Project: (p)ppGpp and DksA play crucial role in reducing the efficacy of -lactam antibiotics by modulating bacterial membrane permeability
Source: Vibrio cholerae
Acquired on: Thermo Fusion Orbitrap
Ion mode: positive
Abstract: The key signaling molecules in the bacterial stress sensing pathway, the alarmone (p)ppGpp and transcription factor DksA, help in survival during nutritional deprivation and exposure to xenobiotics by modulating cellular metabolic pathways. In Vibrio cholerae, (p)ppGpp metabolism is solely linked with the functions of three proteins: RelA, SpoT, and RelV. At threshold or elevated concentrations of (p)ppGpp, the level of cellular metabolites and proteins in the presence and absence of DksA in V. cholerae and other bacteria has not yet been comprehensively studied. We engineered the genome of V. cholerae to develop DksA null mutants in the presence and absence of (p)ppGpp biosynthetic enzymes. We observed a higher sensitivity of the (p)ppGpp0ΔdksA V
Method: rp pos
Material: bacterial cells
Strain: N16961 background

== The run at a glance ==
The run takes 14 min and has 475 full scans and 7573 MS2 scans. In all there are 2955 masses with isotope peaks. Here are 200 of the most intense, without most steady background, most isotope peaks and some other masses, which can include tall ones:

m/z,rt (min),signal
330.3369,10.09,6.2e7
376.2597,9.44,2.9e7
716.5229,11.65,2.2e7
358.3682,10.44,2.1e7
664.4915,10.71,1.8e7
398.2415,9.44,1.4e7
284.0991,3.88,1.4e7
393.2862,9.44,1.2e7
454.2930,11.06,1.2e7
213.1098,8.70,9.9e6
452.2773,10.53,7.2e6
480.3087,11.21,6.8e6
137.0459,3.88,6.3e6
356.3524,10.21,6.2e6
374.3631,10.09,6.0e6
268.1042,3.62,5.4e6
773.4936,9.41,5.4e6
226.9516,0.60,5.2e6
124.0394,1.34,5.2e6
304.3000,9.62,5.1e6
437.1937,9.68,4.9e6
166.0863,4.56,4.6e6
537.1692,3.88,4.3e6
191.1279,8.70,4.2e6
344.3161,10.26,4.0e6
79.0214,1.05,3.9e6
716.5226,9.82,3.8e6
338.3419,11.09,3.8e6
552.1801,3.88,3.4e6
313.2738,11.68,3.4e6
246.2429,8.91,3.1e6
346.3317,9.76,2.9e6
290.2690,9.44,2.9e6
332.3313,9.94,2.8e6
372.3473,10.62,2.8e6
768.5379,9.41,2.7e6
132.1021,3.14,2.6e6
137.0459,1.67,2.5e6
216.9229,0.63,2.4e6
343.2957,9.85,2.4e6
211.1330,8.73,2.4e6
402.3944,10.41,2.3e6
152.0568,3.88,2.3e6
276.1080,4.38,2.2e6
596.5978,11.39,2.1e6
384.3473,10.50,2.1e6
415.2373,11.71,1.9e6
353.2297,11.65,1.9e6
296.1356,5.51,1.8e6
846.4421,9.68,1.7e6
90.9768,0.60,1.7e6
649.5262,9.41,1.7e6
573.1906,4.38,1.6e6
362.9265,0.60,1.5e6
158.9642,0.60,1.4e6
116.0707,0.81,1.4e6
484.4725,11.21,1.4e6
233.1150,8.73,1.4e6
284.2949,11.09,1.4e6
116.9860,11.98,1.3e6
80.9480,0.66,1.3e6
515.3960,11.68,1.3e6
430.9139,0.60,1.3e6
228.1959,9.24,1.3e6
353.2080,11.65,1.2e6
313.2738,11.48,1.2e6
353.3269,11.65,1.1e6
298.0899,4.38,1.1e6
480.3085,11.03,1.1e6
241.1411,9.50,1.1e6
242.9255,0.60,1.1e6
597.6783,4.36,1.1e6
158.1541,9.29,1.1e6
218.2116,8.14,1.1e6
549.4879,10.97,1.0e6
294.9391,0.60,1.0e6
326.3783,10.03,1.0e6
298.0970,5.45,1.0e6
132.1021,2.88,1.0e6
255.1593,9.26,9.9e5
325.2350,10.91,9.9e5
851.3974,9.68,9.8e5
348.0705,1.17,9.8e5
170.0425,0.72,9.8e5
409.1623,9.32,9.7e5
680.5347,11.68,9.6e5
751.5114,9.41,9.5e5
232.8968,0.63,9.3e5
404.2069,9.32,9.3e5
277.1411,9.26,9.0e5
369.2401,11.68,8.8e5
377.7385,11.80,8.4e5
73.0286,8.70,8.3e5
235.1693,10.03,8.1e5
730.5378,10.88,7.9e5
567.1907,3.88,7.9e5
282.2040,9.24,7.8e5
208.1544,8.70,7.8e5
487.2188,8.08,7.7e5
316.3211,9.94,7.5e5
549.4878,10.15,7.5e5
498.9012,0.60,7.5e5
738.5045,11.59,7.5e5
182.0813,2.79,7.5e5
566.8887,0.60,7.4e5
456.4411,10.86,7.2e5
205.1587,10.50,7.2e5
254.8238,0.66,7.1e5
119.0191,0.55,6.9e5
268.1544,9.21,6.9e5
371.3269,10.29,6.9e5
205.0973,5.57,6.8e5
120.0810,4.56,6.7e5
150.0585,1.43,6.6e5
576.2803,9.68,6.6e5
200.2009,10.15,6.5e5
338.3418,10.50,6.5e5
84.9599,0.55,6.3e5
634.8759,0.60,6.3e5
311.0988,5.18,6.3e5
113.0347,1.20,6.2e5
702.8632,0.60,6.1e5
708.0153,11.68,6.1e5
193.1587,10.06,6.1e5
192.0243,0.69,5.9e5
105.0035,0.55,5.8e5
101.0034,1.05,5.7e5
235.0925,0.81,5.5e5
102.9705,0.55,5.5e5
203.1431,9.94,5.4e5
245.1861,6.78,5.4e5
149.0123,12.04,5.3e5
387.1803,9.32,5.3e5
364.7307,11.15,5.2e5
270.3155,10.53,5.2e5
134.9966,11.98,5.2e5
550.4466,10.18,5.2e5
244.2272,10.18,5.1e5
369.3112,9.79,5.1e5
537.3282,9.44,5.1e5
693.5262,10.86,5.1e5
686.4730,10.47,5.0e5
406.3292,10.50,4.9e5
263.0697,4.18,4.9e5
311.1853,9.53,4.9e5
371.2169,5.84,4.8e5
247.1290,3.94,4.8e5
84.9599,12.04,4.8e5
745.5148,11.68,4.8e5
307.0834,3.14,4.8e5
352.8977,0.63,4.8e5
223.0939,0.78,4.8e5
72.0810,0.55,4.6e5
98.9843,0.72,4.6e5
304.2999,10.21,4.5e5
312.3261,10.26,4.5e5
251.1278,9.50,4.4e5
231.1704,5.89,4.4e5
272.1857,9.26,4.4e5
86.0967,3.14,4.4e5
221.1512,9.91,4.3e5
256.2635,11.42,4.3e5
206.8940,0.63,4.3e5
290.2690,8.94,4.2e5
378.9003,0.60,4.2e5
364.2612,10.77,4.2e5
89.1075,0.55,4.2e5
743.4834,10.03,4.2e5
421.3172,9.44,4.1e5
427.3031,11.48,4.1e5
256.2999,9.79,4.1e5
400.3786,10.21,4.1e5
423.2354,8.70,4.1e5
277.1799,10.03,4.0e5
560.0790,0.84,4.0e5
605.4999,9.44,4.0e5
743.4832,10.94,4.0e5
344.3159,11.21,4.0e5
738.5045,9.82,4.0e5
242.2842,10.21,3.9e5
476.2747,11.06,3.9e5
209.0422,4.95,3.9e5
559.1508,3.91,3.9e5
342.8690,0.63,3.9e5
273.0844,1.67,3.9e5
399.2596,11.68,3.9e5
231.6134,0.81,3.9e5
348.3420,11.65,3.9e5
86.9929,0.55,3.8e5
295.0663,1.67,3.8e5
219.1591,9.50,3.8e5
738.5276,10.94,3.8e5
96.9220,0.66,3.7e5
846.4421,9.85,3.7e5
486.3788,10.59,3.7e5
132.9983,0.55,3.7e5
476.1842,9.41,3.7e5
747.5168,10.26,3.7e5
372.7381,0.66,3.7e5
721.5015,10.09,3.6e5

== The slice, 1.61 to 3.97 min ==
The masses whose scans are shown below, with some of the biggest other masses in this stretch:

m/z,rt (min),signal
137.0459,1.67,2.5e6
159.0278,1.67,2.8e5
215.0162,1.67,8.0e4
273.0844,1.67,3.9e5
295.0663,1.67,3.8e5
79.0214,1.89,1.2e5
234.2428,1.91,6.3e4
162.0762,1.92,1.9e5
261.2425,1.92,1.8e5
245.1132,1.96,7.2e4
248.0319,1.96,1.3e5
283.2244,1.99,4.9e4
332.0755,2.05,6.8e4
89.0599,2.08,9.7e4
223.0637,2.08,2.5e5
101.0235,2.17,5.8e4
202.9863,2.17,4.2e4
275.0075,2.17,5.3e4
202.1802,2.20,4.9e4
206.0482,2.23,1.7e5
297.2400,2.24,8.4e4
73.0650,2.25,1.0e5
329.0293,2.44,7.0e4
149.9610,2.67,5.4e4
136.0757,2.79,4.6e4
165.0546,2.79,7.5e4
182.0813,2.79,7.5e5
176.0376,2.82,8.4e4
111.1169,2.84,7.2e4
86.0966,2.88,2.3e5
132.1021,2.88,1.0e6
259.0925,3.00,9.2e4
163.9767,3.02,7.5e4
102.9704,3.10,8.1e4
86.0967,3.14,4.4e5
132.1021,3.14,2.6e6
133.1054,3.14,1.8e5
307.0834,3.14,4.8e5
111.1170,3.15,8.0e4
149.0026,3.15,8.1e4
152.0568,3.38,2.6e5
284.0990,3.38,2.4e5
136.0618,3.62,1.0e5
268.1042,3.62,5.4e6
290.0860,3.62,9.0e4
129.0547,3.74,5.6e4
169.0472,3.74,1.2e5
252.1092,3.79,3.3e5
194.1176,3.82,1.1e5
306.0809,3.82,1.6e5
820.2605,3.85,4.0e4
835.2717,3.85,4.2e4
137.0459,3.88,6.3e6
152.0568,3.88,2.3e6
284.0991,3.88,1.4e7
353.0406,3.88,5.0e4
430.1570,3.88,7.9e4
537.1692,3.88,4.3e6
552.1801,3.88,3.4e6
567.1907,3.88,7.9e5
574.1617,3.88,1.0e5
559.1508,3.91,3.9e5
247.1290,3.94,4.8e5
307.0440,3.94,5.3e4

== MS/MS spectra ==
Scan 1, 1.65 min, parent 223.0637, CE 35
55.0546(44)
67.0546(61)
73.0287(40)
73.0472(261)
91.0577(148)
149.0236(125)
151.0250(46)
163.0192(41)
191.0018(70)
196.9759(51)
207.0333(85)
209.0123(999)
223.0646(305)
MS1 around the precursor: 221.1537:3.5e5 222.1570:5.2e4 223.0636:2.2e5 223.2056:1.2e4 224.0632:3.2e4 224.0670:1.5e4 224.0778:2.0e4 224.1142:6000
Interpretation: Reads as metal adduct ion. (p = 0.55)

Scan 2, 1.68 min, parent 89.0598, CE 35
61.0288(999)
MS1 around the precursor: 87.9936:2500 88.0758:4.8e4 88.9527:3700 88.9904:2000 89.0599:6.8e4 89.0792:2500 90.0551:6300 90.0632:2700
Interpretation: [M+H]+ of C4H8O2; a weak lead is Ethyl acetate, CCOC(C)=O or something close to it. (p = 0.51).
Chance of each structure for C4H8O2 [M+H]+: Ethyl acetate, CCOC(C)=O (48%); other (52%)
Annotated peaks: 61.0288: C2H5O2+

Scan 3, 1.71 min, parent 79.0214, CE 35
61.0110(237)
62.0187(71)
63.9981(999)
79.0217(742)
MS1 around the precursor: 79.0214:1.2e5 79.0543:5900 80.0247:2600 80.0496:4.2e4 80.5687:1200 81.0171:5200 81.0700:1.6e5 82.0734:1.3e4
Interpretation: Likely Dimethyl sulfoxide, C[S+](C)[O-] (C2H6OS, [M+H]+). This scan alone may not settle the call. (p = 0.84).
Chance of each structure for C2H6OS [M+H]+: Dimethyl sulfoxide, C[S+](C)[O-] (84%); other (16%)
Annotated peaks: 61.0110: C2H5S+; 79.0217: precursor

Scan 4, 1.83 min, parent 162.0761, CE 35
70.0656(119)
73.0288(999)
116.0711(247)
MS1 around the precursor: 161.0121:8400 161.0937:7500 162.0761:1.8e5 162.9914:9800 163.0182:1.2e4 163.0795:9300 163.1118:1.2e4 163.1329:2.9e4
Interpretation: Composition C6H12NO4+; not identified further. (p = 0.99).
Annotated peaks: 70.0656: C4H8N+; 73.0288: C3H5O2+; 116.0711: C5H10NO2+

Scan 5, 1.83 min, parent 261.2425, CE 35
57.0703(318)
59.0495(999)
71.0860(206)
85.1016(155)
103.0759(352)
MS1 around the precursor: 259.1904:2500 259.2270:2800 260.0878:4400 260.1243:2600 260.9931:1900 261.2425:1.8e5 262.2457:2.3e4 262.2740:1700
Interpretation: Likely formula C15H32O3 ([M+H]+, ion C15H33O3+). (p = 0.97). Class: Organooxygen compounds.
Chance of each structure for C15H32O3 [M+H]+: 1-[2-(2-methoxyethoxy)ethoxy]decane, CCCCCCCCCCOCCOCCOC (45%); other (55%)
Annotated peaks: 57.0703: C4H9+; 59.0495: C3H7O+; 71.0860: C5H11+; 85.1016: C6H13+; 103.0759: C5H11O2+

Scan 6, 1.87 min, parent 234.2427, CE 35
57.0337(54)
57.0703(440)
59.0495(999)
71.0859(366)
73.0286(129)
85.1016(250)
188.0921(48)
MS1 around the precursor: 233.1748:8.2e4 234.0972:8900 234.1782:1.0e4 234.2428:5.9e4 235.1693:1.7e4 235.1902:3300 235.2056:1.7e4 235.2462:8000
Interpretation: Likely formula C13H28O2 ([M+NH4]+, ion C13H32NO2+). (p = 0.92). Class: Organooxygen compounds.
Annotated peaks: 57.0337: C3H5O+; 57.0703: C4H9+; 59.0495: C3H7O+; 71.0859: C5H11+; 85.1016: C6H13+

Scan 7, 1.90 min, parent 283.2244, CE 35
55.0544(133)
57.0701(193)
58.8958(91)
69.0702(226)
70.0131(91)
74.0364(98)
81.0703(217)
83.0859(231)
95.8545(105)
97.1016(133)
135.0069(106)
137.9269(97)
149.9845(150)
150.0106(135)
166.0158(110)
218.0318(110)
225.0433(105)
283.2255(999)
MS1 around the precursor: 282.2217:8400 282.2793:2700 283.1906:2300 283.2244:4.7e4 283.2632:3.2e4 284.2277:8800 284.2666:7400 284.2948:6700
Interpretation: Likely formula C15H32O3 ([M+Na]+, ion C15H32NaO3+). (p = 0.90). Class: Organooxygen compounds. This ion alone may not settle the call.
Annotated peaks: 55.0544: C4H7+; 57.0701: C4H9+; 69.0702: C5H9+; 81.0703: C6H9+; 83.0859: C6H11+; 97.1016: C7H13+; 283.2255: precursor

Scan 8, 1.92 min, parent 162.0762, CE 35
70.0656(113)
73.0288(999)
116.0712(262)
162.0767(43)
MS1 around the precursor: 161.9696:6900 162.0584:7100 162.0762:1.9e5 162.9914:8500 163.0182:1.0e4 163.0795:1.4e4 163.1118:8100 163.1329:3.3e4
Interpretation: Composition C6H12NO4+; not identified further. (p = 0.99).
Annotated peaks: 70.0656: C4H8N+; 73.0288: C3H5O2+; 116.0712: C5H10NO2+; 162.0767: precursor

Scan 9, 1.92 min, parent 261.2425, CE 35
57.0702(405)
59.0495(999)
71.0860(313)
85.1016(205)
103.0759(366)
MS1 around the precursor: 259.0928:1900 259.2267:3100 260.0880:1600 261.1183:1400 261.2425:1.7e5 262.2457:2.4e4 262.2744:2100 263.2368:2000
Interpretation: Likely formula C15H32O3 ([M+H]+, ion C15H33O3+). (p = 0.97). Class: Organooxygen compounds.
Chance of each structure for C15H32O3 [M+H]+: 1-[2-(2-methoxyethoxy)ethoxy]decane, CCCCCCCCCCOCCOCCOC (45%); other (55%)
Annotated peaks: 57.0702: C4H9+; 59.0495: C3H7O+; 71.0860: C5H11+; 85.1016: C6H13+; 103.0759: C5H11O2+

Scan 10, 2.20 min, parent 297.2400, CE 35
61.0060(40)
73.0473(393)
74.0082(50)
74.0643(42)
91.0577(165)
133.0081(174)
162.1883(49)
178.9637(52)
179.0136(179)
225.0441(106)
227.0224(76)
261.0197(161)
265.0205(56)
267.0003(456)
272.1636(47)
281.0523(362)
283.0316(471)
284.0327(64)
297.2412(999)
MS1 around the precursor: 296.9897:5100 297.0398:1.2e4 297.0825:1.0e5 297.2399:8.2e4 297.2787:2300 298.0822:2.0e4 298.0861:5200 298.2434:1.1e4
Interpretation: Composition C16H34NaO3+; not identified further. This ion alone may not settle the call. Much of the strong signal is not assigned to this ion. The spectrum may be mixed.

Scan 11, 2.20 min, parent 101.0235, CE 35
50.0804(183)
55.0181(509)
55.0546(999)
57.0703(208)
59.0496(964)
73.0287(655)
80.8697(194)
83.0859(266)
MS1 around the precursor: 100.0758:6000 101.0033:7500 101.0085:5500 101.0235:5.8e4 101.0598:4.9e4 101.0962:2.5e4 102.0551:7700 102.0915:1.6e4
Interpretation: Composition C4H5O3+; not identified further. Much of the strong signal is not assigned to this ion. The spectrum may be mixed.

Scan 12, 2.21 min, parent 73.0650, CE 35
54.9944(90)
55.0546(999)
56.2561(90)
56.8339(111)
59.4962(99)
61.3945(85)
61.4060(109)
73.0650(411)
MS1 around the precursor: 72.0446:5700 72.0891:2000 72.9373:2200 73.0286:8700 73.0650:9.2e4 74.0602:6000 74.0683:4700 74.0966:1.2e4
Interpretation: Composition C4H9O+; not identified further. (p = 0.96).
Chance of each structure for C4H8O [M+H]+: 2-methylpropanal, CC(C)C=O (14%); Butanone, CCC(C)=O (8%); Butanal, CCCC=O (4%); other (74%)
Annotated peaks: 55.0546: C4H7+; 73.0650: precursor

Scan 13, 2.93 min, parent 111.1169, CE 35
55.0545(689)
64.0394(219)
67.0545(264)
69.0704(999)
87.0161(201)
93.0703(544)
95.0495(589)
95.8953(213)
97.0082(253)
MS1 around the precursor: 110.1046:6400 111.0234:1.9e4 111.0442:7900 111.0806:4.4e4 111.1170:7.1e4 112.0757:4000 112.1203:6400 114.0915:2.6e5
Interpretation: Composition C8H15+; not identified further. The spectrum may be mixed.

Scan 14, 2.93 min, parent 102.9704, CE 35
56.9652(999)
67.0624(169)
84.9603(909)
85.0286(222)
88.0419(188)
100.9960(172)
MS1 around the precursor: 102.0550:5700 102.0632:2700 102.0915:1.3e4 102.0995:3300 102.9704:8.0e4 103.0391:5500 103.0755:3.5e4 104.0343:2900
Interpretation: Reads as inorganic or metal-containing ion. (p = 0.80)

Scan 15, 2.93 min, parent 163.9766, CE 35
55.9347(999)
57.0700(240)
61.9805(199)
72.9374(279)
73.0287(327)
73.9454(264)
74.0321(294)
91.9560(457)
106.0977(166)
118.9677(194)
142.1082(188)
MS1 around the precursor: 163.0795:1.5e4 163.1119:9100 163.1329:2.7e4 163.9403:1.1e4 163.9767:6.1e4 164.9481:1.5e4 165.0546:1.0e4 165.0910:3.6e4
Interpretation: Reads as inorganic or metal-containing ion. (p = 0.80)

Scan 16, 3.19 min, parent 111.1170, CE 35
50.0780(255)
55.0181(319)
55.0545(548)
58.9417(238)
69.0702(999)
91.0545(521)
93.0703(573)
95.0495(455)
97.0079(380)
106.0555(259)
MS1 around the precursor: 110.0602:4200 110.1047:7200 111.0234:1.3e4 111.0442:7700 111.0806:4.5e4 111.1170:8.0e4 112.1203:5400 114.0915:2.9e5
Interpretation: Composition C8H15+; not identified further.

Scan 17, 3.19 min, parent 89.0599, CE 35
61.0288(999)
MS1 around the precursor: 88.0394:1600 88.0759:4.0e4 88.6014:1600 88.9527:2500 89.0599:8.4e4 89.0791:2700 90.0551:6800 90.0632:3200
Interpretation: Likely formula C4H8O2 ([M+H]+, ion C4H9O2+). (p = 0.71).
Chance of each structure for C4H8O2 [M+H]+: Ethyl acetate, CCOC(C)=O (36%); Isopropyl formate, CC(C)OC=O (8%); other (56%)
Annotated peaks: 61.0288: C2H5O2+

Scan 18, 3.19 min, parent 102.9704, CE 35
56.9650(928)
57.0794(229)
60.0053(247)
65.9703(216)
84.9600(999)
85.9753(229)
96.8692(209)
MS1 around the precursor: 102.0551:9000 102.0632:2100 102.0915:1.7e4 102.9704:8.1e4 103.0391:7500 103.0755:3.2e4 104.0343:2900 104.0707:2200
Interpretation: Reads as inorganic or metal-containing ion. This scan alone may not settle the call. (p = 0.78)

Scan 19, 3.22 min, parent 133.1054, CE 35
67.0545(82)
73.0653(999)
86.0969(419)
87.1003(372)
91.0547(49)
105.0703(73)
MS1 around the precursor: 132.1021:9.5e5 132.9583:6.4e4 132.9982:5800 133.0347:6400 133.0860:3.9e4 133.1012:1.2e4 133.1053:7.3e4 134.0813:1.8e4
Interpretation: Likely formula C6H13NO2 ([M+H]+, ion C6H14NO2+). (p = 0.92) Class: Carboxylic acids and derivatives. The selected precursor is its M+1 isotope peak. The spectrum may be mixed.

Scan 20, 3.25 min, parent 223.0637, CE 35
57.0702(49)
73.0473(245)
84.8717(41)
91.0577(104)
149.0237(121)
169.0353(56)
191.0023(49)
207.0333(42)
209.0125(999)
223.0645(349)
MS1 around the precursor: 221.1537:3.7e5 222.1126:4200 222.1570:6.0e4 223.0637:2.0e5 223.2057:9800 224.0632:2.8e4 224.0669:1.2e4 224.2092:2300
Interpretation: Reads as metal adduct ion. (p = 0.55)

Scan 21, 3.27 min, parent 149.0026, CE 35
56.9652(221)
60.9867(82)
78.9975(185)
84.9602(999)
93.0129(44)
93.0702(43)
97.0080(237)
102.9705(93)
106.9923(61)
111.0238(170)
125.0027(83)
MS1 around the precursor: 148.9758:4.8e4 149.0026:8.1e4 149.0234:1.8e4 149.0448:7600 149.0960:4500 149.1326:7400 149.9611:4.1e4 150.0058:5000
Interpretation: Likely calcium adduct ion: CaC5H5N2O+. (p = 0.70) The spectrum may be mixed.

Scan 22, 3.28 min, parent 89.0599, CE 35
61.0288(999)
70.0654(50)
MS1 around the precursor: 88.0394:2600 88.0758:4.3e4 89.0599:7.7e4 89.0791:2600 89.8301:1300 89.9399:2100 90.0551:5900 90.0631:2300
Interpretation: Likely formula C4H8O2 ([M+H]+, ion C4H9O2+). (p = 0.77).
Chance of each structure for C4H8O2 [M+H]+: Ethyl acetate, CCOC(C)=O (36%); Isopropyl formate, CC(C)OC=O (8%); other (56%)
Annotated peaks: 61.0288: C2H5O2+

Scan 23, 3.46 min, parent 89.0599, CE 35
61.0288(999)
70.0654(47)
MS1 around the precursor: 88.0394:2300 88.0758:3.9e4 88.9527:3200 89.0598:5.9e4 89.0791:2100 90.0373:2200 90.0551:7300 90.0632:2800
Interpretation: Composition C4H9O2+; not identified further. (p = 0.96).
Annotated peaks: 61.0288: C2H5O2+

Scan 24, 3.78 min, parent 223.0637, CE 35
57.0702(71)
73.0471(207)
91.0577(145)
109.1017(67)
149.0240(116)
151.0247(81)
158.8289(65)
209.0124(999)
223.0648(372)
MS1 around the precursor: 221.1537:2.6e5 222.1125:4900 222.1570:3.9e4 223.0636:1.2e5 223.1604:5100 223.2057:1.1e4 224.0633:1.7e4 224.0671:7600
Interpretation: Reads as metal adduct ion. (p = 0.55)

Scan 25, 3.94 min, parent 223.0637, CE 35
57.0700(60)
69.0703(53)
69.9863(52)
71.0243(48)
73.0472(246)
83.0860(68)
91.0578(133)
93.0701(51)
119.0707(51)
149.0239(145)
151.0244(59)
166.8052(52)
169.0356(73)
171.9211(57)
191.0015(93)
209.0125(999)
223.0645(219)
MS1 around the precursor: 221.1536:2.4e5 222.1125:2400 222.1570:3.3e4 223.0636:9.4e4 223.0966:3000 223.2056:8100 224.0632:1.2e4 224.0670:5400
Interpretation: Reads as metal adduct ion. (p = 0.55)

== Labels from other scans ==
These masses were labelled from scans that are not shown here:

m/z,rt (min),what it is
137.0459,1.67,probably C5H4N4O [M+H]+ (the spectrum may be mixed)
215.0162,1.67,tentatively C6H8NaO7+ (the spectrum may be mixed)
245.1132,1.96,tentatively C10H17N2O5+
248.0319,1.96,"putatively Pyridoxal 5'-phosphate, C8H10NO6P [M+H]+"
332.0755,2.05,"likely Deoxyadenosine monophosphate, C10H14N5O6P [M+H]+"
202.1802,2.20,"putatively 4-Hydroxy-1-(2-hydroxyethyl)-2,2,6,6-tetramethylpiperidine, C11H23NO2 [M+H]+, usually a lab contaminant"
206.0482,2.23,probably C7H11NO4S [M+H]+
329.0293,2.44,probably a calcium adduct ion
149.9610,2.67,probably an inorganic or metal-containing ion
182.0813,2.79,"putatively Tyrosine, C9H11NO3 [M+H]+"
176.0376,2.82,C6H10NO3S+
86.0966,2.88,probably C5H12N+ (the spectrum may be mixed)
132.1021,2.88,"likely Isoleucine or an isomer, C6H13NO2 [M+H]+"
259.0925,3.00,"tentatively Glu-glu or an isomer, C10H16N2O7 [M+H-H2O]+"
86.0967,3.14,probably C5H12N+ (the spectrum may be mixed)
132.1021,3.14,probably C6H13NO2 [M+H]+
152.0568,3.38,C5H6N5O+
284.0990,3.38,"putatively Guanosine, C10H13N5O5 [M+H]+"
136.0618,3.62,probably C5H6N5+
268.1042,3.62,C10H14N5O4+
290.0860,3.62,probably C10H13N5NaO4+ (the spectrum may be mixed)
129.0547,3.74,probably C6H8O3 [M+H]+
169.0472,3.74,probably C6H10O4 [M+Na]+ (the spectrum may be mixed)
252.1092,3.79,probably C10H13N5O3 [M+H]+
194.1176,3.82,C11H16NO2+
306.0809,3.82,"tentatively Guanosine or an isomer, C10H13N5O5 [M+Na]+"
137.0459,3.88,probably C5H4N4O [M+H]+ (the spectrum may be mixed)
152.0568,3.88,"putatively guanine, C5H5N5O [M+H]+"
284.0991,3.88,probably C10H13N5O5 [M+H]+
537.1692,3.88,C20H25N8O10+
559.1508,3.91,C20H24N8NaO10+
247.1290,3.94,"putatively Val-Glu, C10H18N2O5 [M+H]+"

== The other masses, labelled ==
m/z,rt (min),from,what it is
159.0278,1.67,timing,probably [M+Na]+ of the molecule that gives 137.0459 (C5H4N4O)
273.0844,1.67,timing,probably [2M+H]+ of the molecule that gives 137.0459 (C5H4N4O)
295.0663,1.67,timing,probably [2M+Na]+ of the molecule that gives 137.0459 (C5H4N4O)
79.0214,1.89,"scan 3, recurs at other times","likely Dimethyl sulfoxide, C2H6OS [M+H]+, usually a lab contaminant (perhaps background, or a peak's tail)"
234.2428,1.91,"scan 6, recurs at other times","probably C13H28O2 [M+NH4]+ (perhaps background, or a peak's tail)"
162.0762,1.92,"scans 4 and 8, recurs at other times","C6H12NO4+ (perhaps background, or a peak's tail)"
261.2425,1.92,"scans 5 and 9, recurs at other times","probably C15H32O3 [M+H]+ (perhaps background, or a peak's tail)"
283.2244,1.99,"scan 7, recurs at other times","probably C15H32O3 [M+Na]+ (perhaps background, or a peak's tail)"
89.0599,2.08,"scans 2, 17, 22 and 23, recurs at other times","tentatively Ethyl acetate or an isomer, C4H8O2 [M+H]+, usually a lab contaminant (perhaps background, or a peak's tail)"
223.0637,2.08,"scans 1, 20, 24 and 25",probably a metal adduct ion
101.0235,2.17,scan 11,probably C4H5O3+ (the spectrum may be mixed)
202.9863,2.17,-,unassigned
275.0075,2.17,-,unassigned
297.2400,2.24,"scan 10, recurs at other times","probably C16H34NaO3+ (the spectrum may be mixed) (perhaps background, or a peak's tail)"
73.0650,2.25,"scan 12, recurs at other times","C4H9O+ (perhaps background, or a peak's tail)"
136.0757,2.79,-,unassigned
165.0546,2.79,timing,probably [M+H-NH3]+ of the molecule that gives 182.0813 (putatively Tyrosine)
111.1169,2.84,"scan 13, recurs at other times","probably C8H15+ (the spectrum may be mixed) (perhaps background, or a peak's tail)"
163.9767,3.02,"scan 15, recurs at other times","probably an inorganic or metal-containing ion (perhaps background, or a peak's tail)"
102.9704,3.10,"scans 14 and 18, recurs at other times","probably an inorganic or metal-containing ion (perhaps background, or a peak's tail)"
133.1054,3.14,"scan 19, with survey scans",probably an isotope peak of 132.1021
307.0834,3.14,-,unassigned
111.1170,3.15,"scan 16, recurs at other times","probably C8H15+ (perhaps background, or a peak's tail)"
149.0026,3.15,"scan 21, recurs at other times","probably a calcium adduct ion (perhaps background, or a peak's tail)"
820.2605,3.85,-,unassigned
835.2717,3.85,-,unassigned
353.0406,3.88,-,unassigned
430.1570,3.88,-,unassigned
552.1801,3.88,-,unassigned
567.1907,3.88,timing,probably [2M+H]+ of the molecule that gives 284.0991 (C10H13N5O5)
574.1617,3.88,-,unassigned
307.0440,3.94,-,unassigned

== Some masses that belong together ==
- At 1.67 min, 4 masses probably come from one molecule, C5H4N4O: 137.0459 [M+H]+, 159.0278 [M+Na]+, 273.0844 [2M+H]+ and 295.0663 [2M+Na]+.
- At 2.79 min, 2 masses probably come from one molecule, putatively Tyrosine (C9H11NO3): 182.0813 [M+H]+ and 165.0546 [M+H-NH3]+.
- At 3.88 min, 2 masses probably come from one molecule, C10H13N5O5: 284.0991 [M+H]+ and 567.1907 [2M+H]+.